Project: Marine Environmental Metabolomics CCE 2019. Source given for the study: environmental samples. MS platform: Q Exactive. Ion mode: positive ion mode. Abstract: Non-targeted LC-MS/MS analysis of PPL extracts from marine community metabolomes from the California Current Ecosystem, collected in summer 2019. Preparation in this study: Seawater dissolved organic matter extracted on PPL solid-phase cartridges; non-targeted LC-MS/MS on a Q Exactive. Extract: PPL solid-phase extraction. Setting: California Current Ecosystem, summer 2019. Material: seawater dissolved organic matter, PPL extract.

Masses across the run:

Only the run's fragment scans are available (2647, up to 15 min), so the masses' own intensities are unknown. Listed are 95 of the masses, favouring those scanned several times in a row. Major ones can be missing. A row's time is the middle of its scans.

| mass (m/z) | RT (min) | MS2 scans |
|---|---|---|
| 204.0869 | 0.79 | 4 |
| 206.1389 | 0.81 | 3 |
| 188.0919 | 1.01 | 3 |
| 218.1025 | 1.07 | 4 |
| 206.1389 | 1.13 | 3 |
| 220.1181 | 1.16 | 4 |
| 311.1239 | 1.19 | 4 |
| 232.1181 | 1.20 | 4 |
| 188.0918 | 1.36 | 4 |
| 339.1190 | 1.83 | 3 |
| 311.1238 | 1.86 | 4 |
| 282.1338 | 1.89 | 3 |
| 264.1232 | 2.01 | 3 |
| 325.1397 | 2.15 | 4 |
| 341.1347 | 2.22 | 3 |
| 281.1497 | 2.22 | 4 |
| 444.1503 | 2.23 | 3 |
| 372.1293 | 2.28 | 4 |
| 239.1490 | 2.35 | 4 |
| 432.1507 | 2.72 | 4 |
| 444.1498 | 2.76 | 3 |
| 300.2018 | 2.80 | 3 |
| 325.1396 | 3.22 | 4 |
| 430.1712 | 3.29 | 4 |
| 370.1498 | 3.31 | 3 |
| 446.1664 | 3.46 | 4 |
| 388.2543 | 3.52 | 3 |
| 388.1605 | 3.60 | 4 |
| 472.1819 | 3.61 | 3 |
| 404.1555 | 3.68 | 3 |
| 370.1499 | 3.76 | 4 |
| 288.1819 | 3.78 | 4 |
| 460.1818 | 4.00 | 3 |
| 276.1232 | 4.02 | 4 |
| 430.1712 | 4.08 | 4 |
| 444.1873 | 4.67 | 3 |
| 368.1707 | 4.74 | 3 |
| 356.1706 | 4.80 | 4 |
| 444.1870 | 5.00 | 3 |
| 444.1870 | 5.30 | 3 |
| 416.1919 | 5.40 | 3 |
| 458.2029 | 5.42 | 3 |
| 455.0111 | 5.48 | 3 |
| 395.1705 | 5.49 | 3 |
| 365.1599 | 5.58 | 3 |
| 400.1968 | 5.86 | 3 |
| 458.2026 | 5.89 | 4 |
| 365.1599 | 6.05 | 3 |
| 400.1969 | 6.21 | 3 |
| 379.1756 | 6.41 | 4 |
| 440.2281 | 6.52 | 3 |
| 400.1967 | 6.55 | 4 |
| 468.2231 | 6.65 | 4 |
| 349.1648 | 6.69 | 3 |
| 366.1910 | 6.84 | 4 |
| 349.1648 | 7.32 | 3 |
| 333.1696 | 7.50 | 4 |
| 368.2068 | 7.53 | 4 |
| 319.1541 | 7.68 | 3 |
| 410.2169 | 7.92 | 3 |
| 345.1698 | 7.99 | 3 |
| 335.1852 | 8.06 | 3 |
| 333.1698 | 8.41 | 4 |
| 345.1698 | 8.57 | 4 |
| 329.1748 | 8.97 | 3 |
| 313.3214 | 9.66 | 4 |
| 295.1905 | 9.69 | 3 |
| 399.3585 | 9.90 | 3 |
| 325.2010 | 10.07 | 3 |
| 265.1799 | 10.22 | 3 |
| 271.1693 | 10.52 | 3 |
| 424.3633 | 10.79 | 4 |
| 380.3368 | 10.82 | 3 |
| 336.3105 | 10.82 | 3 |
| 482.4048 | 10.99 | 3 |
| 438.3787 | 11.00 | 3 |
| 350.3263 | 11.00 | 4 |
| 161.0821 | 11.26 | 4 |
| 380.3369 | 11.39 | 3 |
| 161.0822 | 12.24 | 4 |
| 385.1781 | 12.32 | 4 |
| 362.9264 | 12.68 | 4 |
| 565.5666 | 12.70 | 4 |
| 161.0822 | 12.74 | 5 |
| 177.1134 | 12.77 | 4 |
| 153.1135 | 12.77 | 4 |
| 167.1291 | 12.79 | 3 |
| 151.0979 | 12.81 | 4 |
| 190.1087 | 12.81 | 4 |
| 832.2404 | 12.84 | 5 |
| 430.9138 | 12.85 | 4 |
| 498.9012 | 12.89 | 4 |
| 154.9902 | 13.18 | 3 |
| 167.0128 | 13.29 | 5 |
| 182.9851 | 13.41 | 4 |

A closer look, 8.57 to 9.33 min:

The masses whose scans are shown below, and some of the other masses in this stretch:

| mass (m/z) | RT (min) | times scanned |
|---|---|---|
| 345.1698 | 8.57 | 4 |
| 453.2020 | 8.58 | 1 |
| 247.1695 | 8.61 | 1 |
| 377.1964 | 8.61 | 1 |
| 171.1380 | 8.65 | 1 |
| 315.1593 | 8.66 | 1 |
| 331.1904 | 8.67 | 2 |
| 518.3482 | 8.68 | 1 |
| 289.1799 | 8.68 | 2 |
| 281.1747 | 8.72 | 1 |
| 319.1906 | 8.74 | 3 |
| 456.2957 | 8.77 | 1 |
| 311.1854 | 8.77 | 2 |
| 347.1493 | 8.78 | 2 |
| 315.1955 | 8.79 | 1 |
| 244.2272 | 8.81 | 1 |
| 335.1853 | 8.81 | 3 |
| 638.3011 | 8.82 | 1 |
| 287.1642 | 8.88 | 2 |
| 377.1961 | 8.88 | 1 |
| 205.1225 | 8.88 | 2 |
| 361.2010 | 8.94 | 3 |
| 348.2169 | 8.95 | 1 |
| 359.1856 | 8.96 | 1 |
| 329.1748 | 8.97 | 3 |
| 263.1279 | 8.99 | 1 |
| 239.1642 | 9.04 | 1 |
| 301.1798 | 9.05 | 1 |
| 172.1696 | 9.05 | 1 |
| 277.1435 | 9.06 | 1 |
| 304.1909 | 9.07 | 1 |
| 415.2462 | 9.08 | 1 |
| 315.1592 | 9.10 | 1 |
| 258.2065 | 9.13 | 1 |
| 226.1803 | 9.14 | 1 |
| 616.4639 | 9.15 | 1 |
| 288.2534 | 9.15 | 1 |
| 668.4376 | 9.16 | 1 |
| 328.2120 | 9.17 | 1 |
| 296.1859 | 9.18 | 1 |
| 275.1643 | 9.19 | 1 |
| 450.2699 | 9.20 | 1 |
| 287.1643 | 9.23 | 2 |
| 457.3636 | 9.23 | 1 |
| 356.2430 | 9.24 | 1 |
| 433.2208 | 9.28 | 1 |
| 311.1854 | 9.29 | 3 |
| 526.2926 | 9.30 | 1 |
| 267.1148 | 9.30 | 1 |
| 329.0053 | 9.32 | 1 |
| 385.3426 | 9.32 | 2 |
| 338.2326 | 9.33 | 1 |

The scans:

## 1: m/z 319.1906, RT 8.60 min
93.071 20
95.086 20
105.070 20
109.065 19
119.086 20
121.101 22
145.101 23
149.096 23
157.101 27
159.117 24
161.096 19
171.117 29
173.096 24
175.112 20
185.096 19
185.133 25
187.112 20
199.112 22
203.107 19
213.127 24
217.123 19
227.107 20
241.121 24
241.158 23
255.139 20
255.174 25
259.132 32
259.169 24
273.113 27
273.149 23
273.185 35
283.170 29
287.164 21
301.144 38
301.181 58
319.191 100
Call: Ion formula C19H27O4+; adduct and structure open.
Fragment ions:
93.071 C7H9+
95.086 C7H11+
105.070 C8H9+
109.065 C7H9O+
119.086 C9H11+
121.101 C9H13+ loss of C10H14O4
149.096 C10H13O+ loss of C9H14O3
157.101 C12H13+ loss of C7H14O4
159.117 C12H15+ loss of C7H12O4
161.096 C11H13O+ loss of C8H14O3
171.117 C13H15+ loss of C6H12O4
173.096 C12H13O+ loss of C7H14O3
175.112 C12H15O+ loss of C7H12O3
185.096 C13H13O+ loss of C6H14O3
185.133 C14H17+ loss of C5H10O4
187.112 C13H15O+ loss of C6H12O3
199.112 C14H15O+ loss of C5H12O3
203.107 C13H15O2+ loss of C6H12O2
213.127 C15H17O+ loss of C4H10O3
217.123 C14H17O2+ loss of C5H10O2
255.139 C17H19O2+
259.169 C17H23O2+ loss of C2H4O2
273.149 C17H21O3+ loss of C2H6O
273.185 C18H25O2+ loss of CH2O2
283.170 C19H23O2+ loss of 2 H2O
287.164 C18H23O3+ loss of CH4O
301.181 C19H25O3+ loss of H2O
319.191 C19H27O4+ precursor

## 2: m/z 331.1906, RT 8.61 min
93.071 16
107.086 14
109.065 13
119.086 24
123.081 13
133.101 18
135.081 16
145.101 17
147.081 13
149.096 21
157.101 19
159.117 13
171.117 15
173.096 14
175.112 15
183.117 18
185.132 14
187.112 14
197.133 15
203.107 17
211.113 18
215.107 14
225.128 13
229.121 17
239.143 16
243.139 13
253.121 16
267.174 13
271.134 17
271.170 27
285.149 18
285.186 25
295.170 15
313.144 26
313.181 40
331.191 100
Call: Ion formula C20H27O4+; adduct and structure open.
Fragment ions:
93.071 C7H9+
107.086 C8H11+
109.065 C7H9O+
119.086 C9H11+
123.081 C8H11O+
135.081 C9H11O+ loss of C11H16O3
147.081 C10H11O+ loss of C10H16O3
149.096 C10H13O+ loss of C10H14O3
157.101 C12H13+ loss of C8H14O4
159.117 C12H15+ loss of C8H12O4
171.117 C13H15+ loss of C7H12O4
173.096 C12H13O+ loss of C8H14O3
175.112 C12H15O+ loss of C8H12O3
183.117 C14H15+ loss of C6H12O4
187.112 C13H15O+ loss of C7H12O3
197.133 C15H17+ loss of C5H10O4
203.107 C13H15O2+ loss of C7H12O2
211.113 C15H15O+ loss of C5H12O3
215.107 C14H15O2+ loss of C6H12O2
225.128 C16H17O+ loss of C4H10O3
239.143 C17H19O+ loss of C3H8O3
243.139 C16H19O2+ loss of C4H8O2
271.134 C17H19O3+ loss of C3H8O
271.170 C18H23O2+ loss of C2H4O2
285.149 C18H21O3+ loss of C2H6O
285.186 C19H25O2+ loss of CH2O2
295.170 C20H23O2+ loss of 2 H2O
313.181 C20H25O3+ loss of H2O
331.191 C20H27O4+ precursor

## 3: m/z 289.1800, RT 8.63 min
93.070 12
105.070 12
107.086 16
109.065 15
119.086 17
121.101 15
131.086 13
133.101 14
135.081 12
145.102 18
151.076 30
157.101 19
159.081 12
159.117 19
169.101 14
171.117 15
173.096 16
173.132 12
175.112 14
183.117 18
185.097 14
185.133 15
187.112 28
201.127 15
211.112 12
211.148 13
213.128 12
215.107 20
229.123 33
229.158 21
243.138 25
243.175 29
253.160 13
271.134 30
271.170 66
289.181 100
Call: Ion formula C18H25O3+; adduct and structure open.
Fragment ions:
93.070 C7H9+ loss of C11H16O3
105.070 C8H9+ loss of C10H16O3
107.086 C8H11+ loss of C10H14O3
109.065 C7H9O+ loss of C11H16O2
119.086 C9H11+ loss of C9H14O3
121.101 C9H13+ loss of C9H12O3
131.086 C10H11+ loss of C8H14O3
135.081 C9H11O+ loss of C9H14O2
151.076 C9H11O2+ loss of C9H14O
157.101 C12H13+ loss of C6H12O3
159.081 C11H11O+ loss of C7H14O2
159.117 C12H15+ loss of C6H10O3
169.101 C13H13+ loss of C5H12O3
171.117 C13H15+ loss of C5H10O3
173.096 C12H13O+ loss of C6H12O2
173.132 C13H17+ loss of C5H8O3
175.112 C12H15O+ loss of C6H10O2
183.117 C14H15+ loss of C4H10O3
185.097 C13H13O+ loss of C5H12O2
185.133 C14H17+ loss of C4H8O3
187.112 C13H15O+ loss of C5H10O2
201.127 C14H17O+ loss of C4H8O2
211.112 C15H15O+
211.148 C16H19+ loss of C2H6O3
213.128 C15H17O+ loss of C3H8O2
215.107 C14H15O2+ loss of C4H10O
229.123 C15H17O2+ loss of C3H8O
243.138 C16H19O2+ loss of C2H6O
243.175 C17H23O+ loss of CH2O2
253.160 C18H21O+ loss of 2 H2O
271.170 C18H23O2+ loss of H2O
289.181 C18H25O3+ precursor

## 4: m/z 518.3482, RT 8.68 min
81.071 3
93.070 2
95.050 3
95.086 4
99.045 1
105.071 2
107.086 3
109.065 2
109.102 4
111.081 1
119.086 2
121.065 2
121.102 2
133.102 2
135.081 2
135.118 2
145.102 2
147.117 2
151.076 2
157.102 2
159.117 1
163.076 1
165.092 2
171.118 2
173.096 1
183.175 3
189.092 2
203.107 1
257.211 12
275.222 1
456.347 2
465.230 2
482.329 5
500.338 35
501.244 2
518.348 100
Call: Ion formula C30H48NO6+; adduct and structure open.
Fragment ions:
81.071 C6H9+
93.070 C7H9+
95.050 C6H7O+
95.086 C7H11+
99.045 C5H7O2+
105.071 C8H9+
107.086 C8H11+
109.065 C7H9O+
109.102 C8H13+
111.081 C7H11O+
119.086 C9H11+
121.065 C8H9O+
121.102 C9H13+
135.081 C9H11O+
135.118 C10H15+
147.117 C11H15+
151.076 C9H11O2+
157.102 C12H13+
159.117 C12H15+
163.076 C10H11O2+
165.092 C10H13O2+
171.118 C13H15+
173.096 C12H13O+
183.175 C12H23O+
189.092 C12H13O2+
203.107 C13H15O2+
257.211 C15H29O3+
275.222 C15H31O4+
482.329 C30H44NO4+ loss of 2 H2O
500.338 C30H46NO5+ loss of H2O
518.348 C30H48NO6+ precursor

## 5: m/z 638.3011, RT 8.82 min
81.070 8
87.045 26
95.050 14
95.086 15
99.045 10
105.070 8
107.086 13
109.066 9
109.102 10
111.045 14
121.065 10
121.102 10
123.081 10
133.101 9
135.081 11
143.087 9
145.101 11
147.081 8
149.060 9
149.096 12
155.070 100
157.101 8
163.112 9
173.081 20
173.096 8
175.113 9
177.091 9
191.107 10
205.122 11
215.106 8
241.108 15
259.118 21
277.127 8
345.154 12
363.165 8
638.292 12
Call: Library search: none. No confident formula. Small ions: 155.070 C8H11O3+, 149.096 C10H13O+, 143.087 C11H11+, 135.081 C9H11O+, 123.081 C8H11O+, 121.102 C9H13+, 121.065 C8H9O+, 111.045 C6H7O2+, 109.102 C8H13+, 109.066 C7H9O+, 107.086 C8H11+, 105.070 C8H9+, 99.045 C5H7O2+, 95.086 C7H11+, 95.050 C6H7O+, 87.045 C4H7O2+, 81.070 C6H9+.

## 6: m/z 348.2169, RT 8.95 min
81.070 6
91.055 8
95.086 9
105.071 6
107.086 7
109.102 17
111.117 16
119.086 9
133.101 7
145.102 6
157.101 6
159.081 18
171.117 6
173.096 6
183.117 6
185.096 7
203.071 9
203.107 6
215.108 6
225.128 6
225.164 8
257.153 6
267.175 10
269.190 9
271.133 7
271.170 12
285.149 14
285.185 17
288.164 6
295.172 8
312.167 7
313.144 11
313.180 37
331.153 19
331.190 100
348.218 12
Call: Likely formula C20H26O4 ([M+NH4]+, ion C20H30NO4+).
Fragment ions:
81.070 C6H9+
91.055 C7H7+
95.086 C7H11+
105.071 C8H9+
107.086 C8H11+
109.102 C8H13+
111.117 C8H15+
119.086 C9H11+
157.101 C12H13+ loss of C8H17NO4
159.081 C11H11O+ loss of C9H19NO3
171.117 C13H15+ loss of C7H15NO4
173.096 C12H13O+ loss of C8H17NO3
183.117 C14H15+ loss of C6H15NO4
185.096 C13H13O+ loss of C7H17NO3
203.071 C12H11O3+ loss of C8H19NO
203.107 C13H15O2+ loss of C7H15NO2
215.108 C14H15O2+ loss of C6H15NO2
225.164 C17H21+ loss of C3H9NO4
267.175 C19H23O+
271.133 C17H19O3+
271.170 C18H23O2+ loss of C2H7NO2
285.149 C18H21O3+
285.185 C19H25O2+ loss of CH5NO2
313.180 C20H25O3+ loss of H2O + NH3
348.218 C20H30NO4+ precursor

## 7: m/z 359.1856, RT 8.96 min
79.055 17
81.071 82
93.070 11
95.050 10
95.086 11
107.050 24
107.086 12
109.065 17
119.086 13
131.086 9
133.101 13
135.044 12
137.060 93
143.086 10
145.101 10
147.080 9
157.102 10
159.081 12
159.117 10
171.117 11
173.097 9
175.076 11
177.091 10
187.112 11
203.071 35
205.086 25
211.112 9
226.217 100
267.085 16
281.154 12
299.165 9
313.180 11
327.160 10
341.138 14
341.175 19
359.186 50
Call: Ion formula C21H27O5+; adduct and structure open.
Fragment ions:
79.055 C6H7+
81.071 C6H9+
93.070 C7H9+
95.050 C6H7O+
95.086 C7H11+
107.050 C7H7O+
107.086 C8H11+
109.065 C7H9O+
119.086 C9H11+
131.086 C10H11+
135.044 C8H7O2+
137.060 C8H9O2+
143.086 C11H11+
147.080 C10H11O+
157.102 C12H13+
159.081 C11H11O+
159.117 C12H15+
171.117 C13H15+ loss of C8H12O5
173.097 C12H13O+ loss of C9H14O4
175.076 C11H11O2+ loss of C10H16O3
177.091 C11H13O2+ loss of C10H14O3
187.112 C13H15O+ loss of C8H12O4
203.071 C12H11O3+ loss of C9H16O2
205.086 C12H13O3+ loss of C9H14O2
211.112 C15H15O+ loss of C6H12O4
281.154 C19H21O2+ loss of C2H6O3
299.165 C19H23O3+ loss of C2H4O2
313.180 C20H25O3+ loss of CH2O2
327.160 C20H23O4+ loss of CH4O
341.175 C21H25O4+ loss of H2O
359.186 C21H27O5+ precursor

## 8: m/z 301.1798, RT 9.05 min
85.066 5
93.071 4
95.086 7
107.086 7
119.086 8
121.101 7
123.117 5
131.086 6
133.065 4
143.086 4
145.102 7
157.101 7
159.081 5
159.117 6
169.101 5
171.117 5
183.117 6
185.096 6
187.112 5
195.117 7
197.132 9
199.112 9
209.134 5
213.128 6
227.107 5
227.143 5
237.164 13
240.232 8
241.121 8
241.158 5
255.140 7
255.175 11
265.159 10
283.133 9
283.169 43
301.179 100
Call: Ion formula C19H25O3+; adduct and structure open.
Fragment ions:
85.066 C5H9O+
93.071 C7H9+
95.086 C7H11+
107.086 C8H11+ loss of C11H14O3
119.086 C9H11+ loss of C10H14O3
121.101 C9H13+ loss of C10H12O3
123.117 C9H15+ loss of C10H10O3
131.086 C10H11+ loss of C9H14O3
133.065 C9H9O+ loss of C10H16O2
143.086 C11H11+ loss of C8H14O3
157.101 C12H13+ loss of C7H12O3
159.081 C11H11O+ loss of C8H14O2
159.117 C12H15+ loss of C7H10O3
169.101 C13H13+ loss of C6H12O3
171.117 C13H15+ loss of C6H10O3
183.117 C14H15+ loss of C5H10O3
185.096 C13H13O+ loss of C6H12O2
187.112 C13H15O+ loss of C6H10O2
195.117 C15H15+ loss of C4H10O3
197.132 C15H17+ loss of C4H8O3
199.112 C14H15O+ loss of C5H10O2
209.134 C16H17+ loss of C3H8O3
213.128 C15H17O+ loss of C4H8O2
227.107 C15H15O2+ loss of C4H10O
227.143 C16H19O+ loss of C3H6O2
237.164 C18H21+ loss of CH2O2 + H2O
255.140 C17H19O2+ loss of C2H6O
255.175 C18H23O+ loss of CH2O2
265.159 C19H21O+ loss of 2 H2O
301.179 C19H25O3+ precursor

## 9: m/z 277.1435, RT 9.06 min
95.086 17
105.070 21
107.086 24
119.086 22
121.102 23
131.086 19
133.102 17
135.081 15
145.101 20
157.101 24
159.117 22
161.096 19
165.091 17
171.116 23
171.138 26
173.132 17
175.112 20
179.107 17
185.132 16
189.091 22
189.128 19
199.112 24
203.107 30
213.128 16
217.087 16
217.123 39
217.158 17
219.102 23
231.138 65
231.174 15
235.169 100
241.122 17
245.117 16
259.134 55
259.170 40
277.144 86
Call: Ion formula C16H21O4+; adduct and structure open.
Fragment ions:
95.086 C7H11+ loss of C9H10O4
105.070 C8H9+ loss of C8H12O4
107.086 C8H11+ loss of C8H10O4
119.086 C9H11+ loss of C7H10O4
121.102 C9H13+ loss of C7H8O4
131.086 C10H11+ loss of C6H10O4
135.081 C9H11O+ loss of C7H10O3
157.101 C12H13+ loss of C4H8O4
159.117 C12H15+ loss of C4H6O4
161.096 C11H13O+ loss of C5H8O3
165.091 C10H13O2+ loss of C6H8O2
173.132 C13H17+ loss of C3H4O4
175.112 C12H15O+ loss of C4H6O3
179.107 C11H15O2+ loss of C5H6O2
185.132 C14H17+ loss of C2H4O4
189.091 C12H13O2+ loss of C4H8O2
189.128 C13H17O+ loss of C3H4O3
199.112 C14H15O+ loss of C2H6O3
203.107 C13H15O2+ loss of C3H6O2
213.128 C15H17O+ loss of CH2O2 + H2O
217.087 C13H13O3+ loss of C3H8O
217.123 C14H17O2+ loss of C2H4O2
219.102 C13H15O3+ loss of C3H6O
231.138 C15H19O2+ loss of CH2O2
241.122 C16H17O2+ loss of 2 H2O
259.134 C16H19O3+ loss of H2O
277.144 C16H21O4+ precursor

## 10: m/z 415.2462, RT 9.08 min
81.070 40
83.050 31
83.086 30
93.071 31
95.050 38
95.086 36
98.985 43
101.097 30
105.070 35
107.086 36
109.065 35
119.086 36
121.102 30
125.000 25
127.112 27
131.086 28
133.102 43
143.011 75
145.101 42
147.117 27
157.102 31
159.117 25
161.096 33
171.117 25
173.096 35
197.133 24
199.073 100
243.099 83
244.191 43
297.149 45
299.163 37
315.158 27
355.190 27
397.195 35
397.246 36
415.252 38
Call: [M+H]+ of C18H39O8P; probably bis(2-butoxyethyl) 2-(3-hydroxybutoxy)ethyl phosphate, CCCCOCCOP(=O)(OCCOCCCC)OCCOCCC(C)O or a near isomer.
Fragment ions:
81.070 C6H9+
83.050 C5H7O+
83.086 C6H11+
93.071 C7H9+
95.050 C6H7O+
95.086 C7H11+
98.985 H4O4P+
101.097 C6H13O+
105.070 C8H9+
107.086 C8H11+
109.065 C7H9O+
119.086 C9H11+
121.102 C9H13+
125.000 C2H6O4P+
127.112 C8H15O+
131.086 C10H11+
143.011 C2H8O5P+
147.117 C11H15+
157.102 C12H13+
159.117 C12H15+
171.117 C13H15+
173.096 C12H13O+
197.133 C15H17+
199.073 C6H16O5P+
243.099 C8H20O6P+ loss of C10H20O2
299.163 C12H28O6P+ loss of C6H12O2
315.158 C12H28O7P+ loss of C6H12O
355.190 C15H32O7P+ loss of C3H8O
415.252 C18H40O8P+ precursor

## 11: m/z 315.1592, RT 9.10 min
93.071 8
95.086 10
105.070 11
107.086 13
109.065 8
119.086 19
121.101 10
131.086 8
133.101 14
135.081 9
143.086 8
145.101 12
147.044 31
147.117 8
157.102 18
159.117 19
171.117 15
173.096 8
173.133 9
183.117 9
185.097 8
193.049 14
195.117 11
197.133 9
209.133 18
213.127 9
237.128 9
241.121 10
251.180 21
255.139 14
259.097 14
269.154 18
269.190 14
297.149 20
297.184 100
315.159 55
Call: Ion formula C19H23O4+; adduct and structure open.
Fragment ions:
93.071 C7H9+
95.086 C7H11+
105.070 C8H9+
107.086 C8H11+
109.065 C7H9O+
119.086 C9H11+ loss of C10H12O4
121.101 C9H13+ loss of C10H10O4
131.086 C10H11+ loss of C9H12O4
135.081 C9H11O+ loss of C10H12O3
143.086 C11H11+ loss of C8H12O4
147.044 C9H7O2+ loss of C10H16O2
147.117 C11H15+ loss of C8H8O4
157.102 C12H13+ loss of C7H10O4
159.117 C12H15+ loss of C7H8O4
171.117 C13H15+ loss of C6H8O4
173.096 C12H13O+ loss of C7H10O3
173.133 C13H17+ loss of C6H6O4
183.117 C14H15+ loss of C5H8O4
185.097 C13H13O+ loss of C6H10O3
193.049 C10H9O4+ loss of C9H14
195.117 C15H15+ loss of C4H8O4
197.133 C15H17+ loss of C4H6O4
209.133 C16H17+ loss of C3H6O4
237.128 C17H17O+ loss of C2H6O3
255.139 C17H19O2+ loss of C2H4O2
259.097 C15H15O4+ loss of C4H8
269.154 C18H21O2+ loss of CH2O2
297.149 C19H21O3+ loss of H2O
315.159 C19H23O4+ precursor

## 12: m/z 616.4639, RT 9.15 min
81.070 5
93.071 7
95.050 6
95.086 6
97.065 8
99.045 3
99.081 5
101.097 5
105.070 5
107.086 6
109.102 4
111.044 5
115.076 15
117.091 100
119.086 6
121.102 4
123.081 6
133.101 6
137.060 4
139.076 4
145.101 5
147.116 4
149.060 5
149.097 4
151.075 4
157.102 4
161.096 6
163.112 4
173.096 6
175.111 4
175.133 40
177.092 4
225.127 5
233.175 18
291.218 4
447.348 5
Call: [M+NH4]+ of C30H62O11; probably PPG (10), CC(O)COC(C)COC(C)COC(C)COC(C)COC(C)COC(C)COC(C)COC(C)COC(C)CO or a near isomer.
Fragment ions:
81.070 C6H9+
93.071 C7H9+
95.050 C6H7O+
95.086 C7H11+
97.065 C6H9O+
99.081 C6H11O+
101.097 C6H13O+
105.070 C8H9+
107.086 C8H11+
111.044 C6H7O2+
115.076 C6H11O2+
117.091 C6H13O2+
119.086 C9H11+
121.102 C9H13+
123.081 C8H11O+
149.060 C9H9O2+
149.097 C10H13O+
161.096 C11H13O+
173.096 C12H13O+
175.133 C9H19O3+
225.127 C16H17O+
233.175 C12H25O4+
291.218 C15H31O5+
Structure candidates for C30H62O11 [M+NH4]+, most likely first:
PPG (10), CC(O)COC(C)COC(C)COC(C)COC(C)COC(C)COC(C)COC(C)COC(C)COC(C)CO: 21%
other: 79%

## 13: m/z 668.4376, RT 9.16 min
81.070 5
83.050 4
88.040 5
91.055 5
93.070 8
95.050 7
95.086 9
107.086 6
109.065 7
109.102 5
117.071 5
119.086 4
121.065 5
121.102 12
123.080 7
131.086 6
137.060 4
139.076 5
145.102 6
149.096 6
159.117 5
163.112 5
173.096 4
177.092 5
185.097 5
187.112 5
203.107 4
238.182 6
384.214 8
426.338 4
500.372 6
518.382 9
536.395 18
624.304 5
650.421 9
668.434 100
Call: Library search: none. No confident formula. Small ions: 159.117 C12H15+, 149.096 C10H13O+, 131.086 C10H11+, 121.102 C9H13+, 121.065 C8H9O+, 119.086 C9H11+, 117.071 C9H9+, 109.102 C8H13+, 109.065 C7H9O+, 107.086 C8H11+, 95.086 C7H11+, 95.050 C6H7O+, 93.070 C7H9+, 91.055 C7H7+, 88.040 C3H6NO2+, 83.050 C5H7O+, 81.070 C6H9+. Commonly read as 91.055 (benzyl or tropylium), though other structures fit.

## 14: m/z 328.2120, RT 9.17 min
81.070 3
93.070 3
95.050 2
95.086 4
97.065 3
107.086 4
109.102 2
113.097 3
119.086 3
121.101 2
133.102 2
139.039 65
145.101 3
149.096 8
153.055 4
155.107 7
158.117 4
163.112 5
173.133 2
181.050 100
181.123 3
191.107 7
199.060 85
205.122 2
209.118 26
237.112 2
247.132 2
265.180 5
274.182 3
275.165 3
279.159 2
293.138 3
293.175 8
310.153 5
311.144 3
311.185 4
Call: Likely formula C17H26O5 ([M+NH4]+, ion C17H30NO5+).
Fragment ions:
107.086 C8H11+
139.039 C7H7O3+ loss of C10H23NO2
149.096 C10H13O+ loss of C7H17NO4
155.107 C9H15O2+ loss of C8H15NO3
163.112 C11H15O+ loss of C6H15NO4
199.060 C9H11O5+ loss of C8H19N
209.118 C12H17O3+ loss of C5H13NO2
265.180 C16H25O3+ loss of CH5NO2
293.175 C17H25O4+ loss of H2O + NH3

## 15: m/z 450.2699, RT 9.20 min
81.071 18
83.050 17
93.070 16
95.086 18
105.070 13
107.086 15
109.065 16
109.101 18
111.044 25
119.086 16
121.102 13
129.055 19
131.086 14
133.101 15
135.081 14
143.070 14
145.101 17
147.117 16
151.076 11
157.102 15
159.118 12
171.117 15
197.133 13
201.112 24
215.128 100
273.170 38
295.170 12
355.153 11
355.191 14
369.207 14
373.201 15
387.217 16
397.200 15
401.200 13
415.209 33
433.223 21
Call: Tentative composition C21H40NO9+.
Fragment ions:
81.071 C6H9+
83.050 C5H7O+
93.070 C7H9+
95.086 C7H11+
105.070 C8H9+
107.086 C8H11+
109.065 C7H9O+
109.101 C8H13+
111.044 C6H7O2+
119.086 C9H11+
121.102 C9H13+
129.055 C6H9O3+
131.086 C10H11+
135.081 C9H11O+
143.070 C7H11O3+
147.117 C11H15+
151.076 C9H11O2+
157.102 C12H13+
159.118 C12H15+
171.117 C13H15+
197.133 C15H17+
201.112 C10H17O4+
273.170 C14H25O5+ loss of C7H15NO4

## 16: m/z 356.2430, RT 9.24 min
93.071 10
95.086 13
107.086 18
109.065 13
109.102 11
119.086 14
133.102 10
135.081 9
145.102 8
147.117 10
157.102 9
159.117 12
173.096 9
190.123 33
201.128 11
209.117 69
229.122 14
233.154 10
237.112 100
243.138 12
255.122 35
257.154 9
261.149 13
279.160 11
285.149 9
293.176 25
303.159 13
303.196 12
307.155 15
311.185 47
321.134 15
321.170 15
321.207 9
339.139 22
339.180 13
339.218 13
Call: Tentative composition C19H34NO5+.

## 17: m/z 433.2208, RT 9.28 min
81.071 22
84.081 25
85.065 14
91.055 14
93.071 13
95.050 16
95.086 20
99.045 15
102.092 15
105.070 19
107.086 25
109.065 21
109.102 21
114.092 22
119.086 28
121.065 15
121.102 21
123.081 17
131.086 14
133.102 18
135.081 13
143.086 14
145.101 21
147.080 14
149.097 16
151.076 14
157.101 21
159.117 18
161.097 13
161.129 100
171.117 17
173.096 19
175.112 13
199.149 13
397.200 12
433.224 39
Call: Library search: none. No confident formula. Neutral losses: 2 H2O to 397.200. Small ions: 159.117 C12H15+, 149.097 C10H13O+, 143.086 C11H11+, 135.081 C9H11O+, 131.086 C10H11+, 123.081 C8H11O+, 121.102 C9H13+, 121.065 C8H9O+, 119.086 C9H11+, 114.092 C6H12NO+, 109.102 C8H13+, 109.065 C7H9O+, 107.086 C8H11+, 105.070 C8H9+, 102.092 C5H12NO+, 99.045 C5H7O2+, 95.086 C7H11+, 95.050 C6H7O+, 93.071 C7H9+, 91.055 C7H7+, 85.065 C5H9O+, 84.081 C5H10N+, 81.071 C6H9+. Commonly read as 84.081 (lysine or pipecolate immonium), though other structures fit.

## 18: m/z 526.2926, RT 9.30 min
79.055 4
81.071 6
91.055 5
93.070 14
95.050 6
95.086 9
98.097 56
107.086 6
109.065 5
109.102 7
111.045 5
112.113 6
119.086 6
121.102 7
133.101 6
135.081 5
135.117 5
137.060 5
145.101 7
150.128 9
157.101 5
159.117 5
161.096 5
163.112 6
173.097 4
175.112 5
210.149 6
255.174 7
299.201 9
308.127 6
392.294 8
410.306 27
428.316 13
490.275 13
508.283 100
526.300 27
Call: Tentative composition C27H45NO7P+. This scan alone may not settle the call.
Fragment ions:
79.055 C6H7+
81.071 C6H9+
91.055 C7H7+
93.070 C7H9+
95.050 C6H7O+
95.086 C7H11+
98.097 C6H12N+
107.086 C8H11+
109.065 C7H9O+
109.102 C8H13+
111.045 C6H7O2+
112.113 C7H14N+
119.086 C9H11+
121.102 C9H13+
135.081 C9H11O+
135.117 C10H15+
137.060 C8H9O2+
150.128 C10H16N+
157.101 C12H13+
159.117 C12H15+
161.096 C11H13O+
163.112 C11H15O+
173.097 C12H13O+
175.112 C12H15O+
210.149 C12H20NO2+
255.174 C18H23O+
299.201 C20H27O2+
308.127 C12H23NO6P+
428.316 C27H42NO3+ loss of H3PO4
490.275 C27H41NO5P+ loss of 2 H2O
508.283 C27H43NO6P+ loss of H2O
526.300 C27H45NO7P+ precursor

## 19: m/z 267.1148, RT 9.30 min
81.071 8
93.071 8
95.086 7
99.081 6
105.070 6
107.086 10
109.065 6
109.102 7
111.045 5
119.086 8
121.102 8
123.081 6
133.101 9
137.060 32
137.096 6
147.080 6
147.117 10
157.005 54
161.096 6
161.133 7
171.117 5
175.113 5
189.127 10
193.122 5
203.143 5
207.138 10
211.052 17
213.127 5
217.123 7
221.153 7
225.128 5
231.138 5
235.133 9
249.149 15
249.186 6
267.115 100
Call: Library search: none. Candidate ion formulas, none certain: C15H20ClO2+ 0.16. Neutral losses: HCl to 231.138, C4H8 to 211.052. Small ions: 171.117 C13H15+, 161.133 C12H17+, 147.117 C11H15+, 137.096 C9H13O+, 123.081 C8H11O+, 121.102 C9H13+, 119.086 C9H11+, 111.045 C6H7O2+, 109.102 C8H13+, 109.065 C7H9O+, 107.086 C8H11+, 105.070 C8H9+, 99.081 C6H11O+, 95.086 C7H11+, 93.071 C7H9+, 81.071 C6H9+.

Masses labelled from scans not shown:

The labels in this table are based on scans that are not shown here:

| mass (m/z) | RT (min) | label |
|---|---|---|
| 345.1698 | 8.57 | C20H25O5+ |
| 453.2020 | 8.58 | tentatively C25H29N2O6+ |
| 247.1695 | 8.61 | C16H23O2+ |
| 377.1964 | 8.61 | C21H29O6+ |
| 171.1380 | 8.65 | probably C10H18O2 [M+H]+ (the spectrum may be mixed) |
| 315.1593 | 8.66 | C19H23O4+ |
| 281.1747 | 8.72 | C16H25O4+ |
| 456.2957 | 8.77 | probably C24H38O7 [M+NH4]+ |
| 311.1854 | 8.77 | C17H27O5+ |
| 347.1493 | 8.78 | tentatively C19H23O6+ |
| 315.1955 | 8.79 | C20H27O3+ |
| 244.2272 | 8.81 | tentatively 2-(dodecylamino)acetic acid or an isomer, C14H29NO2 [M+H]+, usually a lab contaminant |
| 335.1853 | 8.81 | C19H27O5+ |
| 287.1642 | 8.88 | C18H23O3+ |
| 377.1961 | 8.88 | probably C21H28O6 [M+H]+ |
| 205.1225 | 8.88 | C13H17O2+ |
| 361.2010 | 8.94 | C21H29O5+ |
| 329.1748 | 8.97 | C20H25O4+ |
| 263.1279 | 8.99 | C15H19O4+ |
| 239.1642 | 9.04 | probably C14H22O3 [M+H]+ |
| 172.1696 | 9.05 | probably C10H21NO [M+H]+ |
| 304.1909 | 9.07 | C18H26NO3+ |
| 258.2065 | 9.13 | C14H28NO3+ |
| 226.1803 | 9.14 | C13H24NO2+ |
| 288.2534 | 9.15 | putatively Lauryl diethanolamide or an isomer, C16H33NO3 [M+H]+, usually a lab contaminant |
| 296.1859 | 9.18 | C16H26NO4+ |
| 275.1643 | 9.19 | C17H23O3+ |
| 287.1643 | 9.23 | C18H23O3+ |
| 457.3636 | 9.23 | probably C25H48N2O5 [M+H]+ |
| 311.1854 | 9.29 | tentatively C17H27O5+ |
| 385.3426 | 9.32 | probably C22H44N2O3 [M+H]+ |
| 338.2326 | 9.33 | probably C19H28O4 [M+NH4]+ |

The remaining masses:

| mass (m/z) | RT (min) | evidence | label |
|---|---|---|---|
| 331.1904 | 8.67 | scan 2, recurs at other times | C20H27O4+ (perhaps background, or a peak's tail) |
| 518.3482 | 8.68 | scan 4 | C30H48NO6+ |
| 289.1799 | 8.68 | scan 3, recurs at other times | C18H25O3+ (perhaps background, or a peak's tail) |
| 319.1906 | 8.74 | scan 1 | C19H27O4+ |
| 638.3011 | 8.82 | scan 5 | unassigned |
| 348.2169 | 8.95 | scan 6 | probably C20H26O4 [M+NH4]+ |
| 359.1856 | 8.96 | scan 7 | C21H27O5+ |
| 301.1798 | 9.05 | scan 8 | C19H25O3+ |
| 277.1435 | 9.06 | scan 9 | C16H21O4+ |
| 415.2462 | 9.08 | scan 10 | likely bis(2-butoxyethyl) 2-(3-hydroxybutoxy)ethyl phosphate or an isomer, C18H39O8P [M+H]+, usually a lab contaminant |
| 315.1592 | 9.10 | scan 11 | C19H23O4+ |
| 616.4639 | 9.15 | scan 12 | likely PPG (10) or an isomer, C30H62O11 [M+NH4]+, usually a lab contaminant |
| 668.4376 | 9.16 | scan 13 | unassigned |
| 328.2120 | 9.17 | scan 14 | probably C17H26O5 [M+NH4]+ |
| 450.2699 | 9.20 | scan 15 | tentatively C21H40NO9+ |
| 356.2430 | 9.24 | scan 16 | tentatively C19H34NO5+ |
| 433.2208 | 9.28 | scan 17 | unassigned |
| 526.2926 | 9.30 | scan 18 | tentatively C27H45NO7P+ |
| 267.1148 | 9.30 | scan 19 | unassigned |
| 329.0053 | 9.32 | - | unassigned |